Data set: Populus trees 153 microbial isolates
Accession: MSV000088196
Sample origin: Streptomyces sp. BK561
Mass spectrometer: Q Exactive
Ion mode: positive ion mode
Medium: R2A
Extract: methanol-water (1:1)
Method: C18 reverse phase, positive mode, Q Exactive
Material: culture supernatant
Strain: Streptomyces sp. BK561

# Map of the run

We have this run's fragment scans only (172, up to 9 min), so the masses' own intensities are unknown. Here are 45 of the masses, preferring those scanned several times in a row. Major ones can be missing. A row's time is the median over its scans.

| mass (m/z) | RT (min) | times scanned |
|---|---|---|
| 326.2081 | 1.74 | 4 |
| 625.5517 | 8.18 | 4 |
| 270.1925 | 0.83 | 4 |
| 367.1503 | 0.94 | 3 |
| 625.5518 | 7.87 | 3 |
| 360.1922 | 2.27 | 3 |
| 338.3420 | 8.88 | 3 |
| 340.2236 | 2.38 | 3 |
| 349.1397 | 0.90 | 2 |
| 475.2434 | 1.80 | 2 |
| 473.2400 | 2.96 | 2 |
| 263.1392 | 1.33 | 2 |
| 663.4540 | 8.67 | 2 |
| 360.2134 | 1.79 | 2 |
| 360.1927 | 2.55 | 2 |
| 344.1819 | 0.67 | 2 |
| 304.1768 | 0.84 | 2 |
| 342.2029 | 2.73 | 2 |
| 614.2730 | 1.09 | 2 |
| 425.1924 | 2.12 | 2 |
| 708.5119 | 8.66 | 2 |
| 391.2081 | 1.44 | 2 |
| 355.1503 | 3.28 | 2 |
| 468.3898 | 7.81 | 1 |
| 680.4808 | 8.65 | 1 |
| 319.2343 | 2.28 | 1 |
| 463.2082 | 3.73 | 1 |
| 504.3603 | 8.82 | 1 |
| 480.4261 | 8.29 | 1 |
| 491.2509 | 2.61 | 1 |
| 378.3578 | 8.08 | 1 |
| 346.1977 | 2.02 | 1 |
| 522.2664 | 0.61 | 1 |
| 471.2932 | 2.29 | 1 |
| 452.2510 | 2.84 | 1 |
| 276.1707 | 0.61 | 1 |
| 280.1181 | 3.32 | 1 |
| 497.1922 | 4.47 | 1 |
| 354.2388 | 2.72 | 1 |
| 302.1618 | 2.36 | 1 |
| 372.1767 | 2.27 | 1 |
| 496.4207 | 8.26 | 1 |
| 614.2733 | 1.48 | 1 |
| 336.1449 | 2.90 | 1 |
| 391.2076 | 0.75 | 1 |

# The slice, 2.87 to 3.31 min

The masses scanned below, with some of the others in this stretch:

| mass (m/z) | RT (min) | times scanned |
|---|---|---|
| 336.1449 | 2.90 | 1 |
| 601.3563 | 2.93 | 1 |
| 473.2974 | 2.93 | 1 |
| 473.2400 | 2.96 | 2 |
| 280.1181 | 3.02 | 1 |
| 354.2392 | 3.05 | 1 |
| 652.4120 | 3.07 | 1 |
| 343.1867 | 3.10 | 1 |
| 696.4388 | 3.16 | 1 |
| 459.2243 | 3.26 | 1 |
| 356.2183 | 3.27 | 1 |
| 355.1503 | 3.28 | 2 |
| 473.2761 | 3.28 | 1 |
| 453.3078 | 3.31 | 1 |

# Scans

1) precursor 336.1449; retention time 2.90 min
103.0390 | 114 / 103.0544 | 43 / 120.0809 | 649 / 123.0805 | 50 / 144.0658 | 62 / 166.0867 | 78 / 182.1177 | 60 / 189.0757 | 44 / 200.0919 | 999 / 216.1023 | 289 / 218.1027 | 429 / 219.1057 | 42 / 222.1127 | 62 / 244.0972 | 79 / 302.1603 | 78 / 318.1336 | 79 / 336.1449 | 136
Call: Composition C17H22NO6+; not identified further. Likely class: Carboxylic acids and derivatives.
Assigned peaks: m/z 336.1449 C17H22NO6+ precursor; m/z 318.1336 C17H20NO5+ loss of H2O; m/z 244.0972 C14H14NO3+ loss of C3H8O3; m/z 222.1127 C12H16NO3+; m/z 218.1027 C9H16NO5+; m/z 216.1023 C13H14NO2+; m/z 200.0919 C9H14NO4+; m/z 189.0757 C8H13O5+; m/z 182.1177 C10H16NO2+; m/z 166.0867 C9H12NO2+; m/z 144.0658 C6H10NO3+; m/z 123.0805 C8H11O+; m/z 120.0809 C8H10N+; m/z 103.0544 C8H7+; m/z 103.0390 C4H7O3+

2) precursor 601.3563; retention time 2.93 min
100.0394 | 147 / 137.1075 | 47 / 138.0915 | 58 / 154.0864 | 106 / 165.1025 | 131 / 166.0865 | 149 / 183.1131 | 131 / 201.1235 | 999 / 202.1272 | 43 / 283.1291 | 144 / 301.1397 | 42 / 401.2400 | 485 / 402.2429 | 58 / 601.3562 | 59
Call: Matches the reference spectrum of deferrioxamine E. Formula C27H48N6O9, ion [M+H]+, structure C1CCCCNC(=O)CCC(=O)N(O)CCCCCNC(=O)CCC(=O)N(O)CCCCCNC(=O)CCC(=O)N1O. Belongs to Phenylpropanoids and polyketides / Macrolactams.
Assigned peaks: m/z 601.3562 C27H49N6O9+ precursor; m/z 401.2400 C18H33N4O6+; m/z 301.1397 C13H21N2O6+; m/z 283.1291 C13H19N2O5+; m/z 201.1235 C9H17N2O3+; m/z 183.1131 C9H15N2O2+; m/z 166.0865 C9H12NO2+; m/z 165.1025 C9H13N2O+; m/z 154.0864 C8H12NO2+; m/z 138.0915 C8H12NO+; m/z 100.0394 C4H6NO2+

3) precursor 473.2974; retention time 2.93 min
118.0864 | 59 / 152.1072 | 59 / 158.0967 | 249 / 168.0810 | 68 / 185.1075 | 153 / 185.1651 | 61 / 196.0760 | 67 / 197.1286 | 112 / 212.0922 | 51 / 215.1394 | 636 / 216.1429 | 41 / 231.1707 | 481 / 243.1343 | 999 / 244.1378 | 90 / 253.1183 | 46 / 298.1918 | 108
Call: Ion C22H41N4O7+, likely [M+H]+ of C22H40N4O7; structure open.
Assigned peaks: m/z 298.1918 C20H26O2+•; m/z 253.1183 C12H17N2O4+; m/z 243.1343 C11H19N2O4+; m/z 231.1707 C11H23N2O3+; m/z 215.1394 C10H19N2O3+; m/z 212.0922 C10H14NO4+; m/z 197.1286 C10H17N2O2+; m/z 196.0760 C13H10NO+; m/z 185.1651 C10H21N2O+; m/z 185.1075 C12H13N2+; m/z 168.0810 C12H10N+; m/z 158.0967 C11H12N+; m/z 152.1072 C9H14NO+; m/z 118.0864 C5H12NO2+

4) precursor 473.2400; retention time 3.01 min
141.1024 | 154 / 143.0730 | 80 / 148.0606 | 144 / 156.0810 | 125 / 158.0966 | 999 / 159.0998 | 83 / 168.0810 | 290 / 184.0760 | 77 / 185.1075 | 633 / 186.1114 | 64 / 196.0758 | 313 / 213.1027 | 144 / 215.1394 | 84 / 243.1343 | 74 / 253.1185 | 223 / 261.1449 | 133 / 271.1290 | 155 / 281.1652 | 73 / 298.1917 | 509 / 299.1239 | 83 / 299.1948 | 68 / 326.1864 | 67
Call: Ion C24H33N4O6+, likely [M+H]+ of C24H32N4O6; structure open.
Assigned peaks: m/z 326.1864 C19H24N3O2+; m/z 299.1239 C13H19N2O6+; m/z 298.1917 C18H24N3O+; m/z 281.1652 C18H21N2O+; m/z 271.1290 C12H19N2O5+; m/z 261.1449 C11H21N2O5+; m/z 253.1185 C12H17N2O4+; m/z 243.1343 C11H19N2O4+; m/z 215.1394 C10H19N2O3+; m/z 213.1027 C13H13N2O+; m/z 196.0758 C13H10NO+; m/z 185.1075 C12H13N2+; m/z 184.0760 C12H10NO+; m/z 168.0810 C12H10N+; m/z 158.0966 C11H12N+; m/z 156.0810 C11H10N+; m/z 148.0606 C5H10NO4+; m/z 141.1024 C7H13N2O+

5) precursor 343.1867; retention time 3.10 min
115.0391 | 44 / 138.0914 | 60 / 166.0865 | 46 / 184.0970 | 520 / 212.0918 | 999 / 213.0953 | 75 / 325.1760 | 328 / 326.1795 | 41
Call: Ion C16H27N2O6+, likely [M+H]+ of C16H26N2O6; structure open.
Assigned peaks: m/z 325.1760 C16H25N2O5+ loss of H2O; m/z 212.0918 C10H14NO4+; m/z 184.0970 C9H14NO3+; m/z 166.0865 C9H12NO2+; m/z 138.0914 C8H12NO+; m/z 115.0391 C5H7O3+
Structure candidates for C16H26N2O6 [M+H]+, most likely first: CCC(C)C(NC(=O)C1CCCN1C(=O)CCCC(=O)O)C(=O)O (in silico) 0.07; CC(C)CC(NC(=O)C1CCCN1C(=O)CCCC(=O)O)C(=O)O (in silico) 0.05; something else 0.88

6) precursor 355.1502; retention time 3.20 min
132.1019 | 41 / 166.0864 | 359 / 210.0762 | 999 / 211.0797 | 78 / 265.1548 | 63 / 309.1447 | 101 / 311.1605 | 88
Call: Ion C16H23N2O7+, likely [M+H]+ of C16H22N2O7; structure open. Likely class: Carboxylic acids and derivatives.
Assigned peaks: m/z 311.1605 C15H23N2O5+ loss of CO2; m/z 309.1447 C15H21N2O5+ loss of CH2O2; m/z 265.1548 C14H21N2O3+ loss of C2H2O4; m/z 210.0762 C10H12NO4+; m/z 166.0864 C9H12NO2+; m/z 132.1019 C6H14NO2+

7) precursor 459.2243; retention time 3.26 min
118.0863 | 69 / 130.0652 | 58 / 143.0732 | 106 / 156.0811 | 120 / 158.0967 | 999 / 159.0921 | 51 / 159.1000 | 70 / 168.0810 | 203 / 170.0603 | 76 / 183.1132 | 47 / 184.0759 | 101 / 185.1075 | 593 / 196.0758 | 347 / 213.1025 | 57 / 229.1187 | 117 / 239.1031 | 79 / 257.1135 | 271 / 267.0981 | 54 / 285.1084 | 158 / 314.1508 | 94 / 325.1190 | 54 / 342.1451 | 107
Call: Ion C23H31N4O6+, likely [M+H]+ of C23H30N4O6; structure open. Likely class: Carboxylic acids and derivatives.
Assigned peaks: m/z 342.1451 C18H20N3O4+; m/z 325.1190 C18H17N2O4+; m/z 314.1508 C17H20N3O3+; m/z 285.1084 C12H17N2O6+; m/z 267.0981 C12H15N2O5+; m/z 257.1135 C11H17N2O5+; m/z 239.1031 C11H15N2O4+; m/z 229.1187 C10H17N2O4+; m/z 213.1025 C13H13N2O+; m/z 196.0758 C13H10NO+; m/z 185.1075 C12H13N2+; m/z 184.0759 C12H10NO+; m/z 183.1132 C9H15N2O2+; m/z 170.0603 C11H8NO+; m/z 168.0810 C12H10N+; m/z 159.0921 C10H11N2+; m/z 158.0967 C11H12N+; m/z 156.0811 C11H10N+; m/z 143.0732 C10H9N+•; m/z 130.0652 C9H8N+; m/z 118.0863 C5H12NO2+

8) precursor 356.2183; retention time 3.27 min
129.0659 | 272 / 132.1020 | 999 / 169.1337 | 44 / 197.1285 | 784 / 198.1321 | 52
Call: Ion C17H30N3O5+, likely [M+H]+ of C17H29N3O5; structure open.
Assigned peaks: m/z 197.1285 C10H17N2O2+; m/z 169.1337 C9H17N2O+; m/z 132.1020 C6H14NO2+; m/z 129.0659 C5H9N2O2+

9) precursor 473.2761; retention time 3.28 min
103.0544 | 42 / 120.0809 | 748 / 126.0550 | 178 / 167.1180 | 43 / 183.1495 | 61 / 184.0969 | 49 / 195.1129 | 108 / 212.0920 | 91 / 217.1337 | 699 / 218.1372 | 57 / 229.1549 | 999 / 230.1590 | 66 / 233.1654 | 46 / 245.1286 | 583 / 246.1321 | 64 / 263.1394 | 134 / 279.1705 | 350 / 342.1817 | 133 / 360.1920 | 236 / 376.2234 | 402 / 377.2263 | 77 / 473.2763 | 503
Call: Ion C25H37N4O5+, likely [M+H]+ of C25H36N4O5; structure open. Likely class: Polypeptides.
Assigned peaks: m/z 473.2763 C25H37N4O5+ precursor; m/z 376.2234 C20H30N3O4+ loss of C5H7NO; m/z 360.1920 C19H26N3O4+; m/z 342.1817 C19H24N3O3+; m/z 279.1705 C15H23N2O3+; m/z 263.1394 C14H19N2O3+; m/z 245.1286 C14H17N2O2+; m/z 233.1654 C14H21N2O+; m/z 229.1549 C11H21N2O3+; m/z 217.1337 C13H17N2O+; m/z 212.0920 C10H14NO4+; m/z 195.1129 C10H15N2O2+; m/z 184.0969 C9H14NO3+; m/z 183.1495 C10H19N2O+; m/z 167.1180 C9H15N2O+; m/z 126.0550 C6H8NO2+; m/z 120.0809 C8H10N+; m/z 103.0544 C8H7+

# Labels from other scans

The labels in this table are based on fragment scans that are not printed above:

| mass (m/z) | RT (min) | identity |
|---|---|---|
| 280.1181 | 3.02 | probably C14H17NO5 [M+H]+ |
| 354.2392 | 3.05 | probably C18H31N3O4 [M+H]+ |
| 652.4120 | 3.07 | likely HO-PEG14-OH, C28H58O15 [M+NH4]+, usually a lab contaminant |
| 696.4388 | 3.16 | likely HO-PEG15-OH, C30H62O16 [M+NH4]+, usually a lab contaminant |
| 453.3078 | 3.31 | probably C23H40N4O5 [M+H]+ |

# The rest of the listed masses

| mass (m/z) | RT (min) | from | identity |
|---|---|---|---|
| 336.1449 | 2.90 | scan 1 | C17H22NO6+ |
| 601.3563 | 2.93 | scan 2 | putatively deferrioxamine E, C27H48N6O9 [M+H]+ |
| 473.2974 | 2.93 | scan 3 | probably C22H40N4O7 [M+H]+ |
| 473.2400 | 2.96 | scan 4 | probably C24H32N4O6 [M+H]+ |
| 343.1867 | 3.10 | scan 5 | probably C16H26N2O6 [M+H]+ |
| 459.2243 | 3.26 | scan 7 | probably C23H30N4O6 [M+H]+ |
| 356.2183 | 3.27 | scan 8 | probably C17H29N3O5 [M+H]+ |
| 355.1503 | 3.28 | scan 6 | probably C16H22N2O7 [M+H]+ |
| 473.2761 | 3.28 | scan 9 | probably C25H36N4O5 [M+H]+ |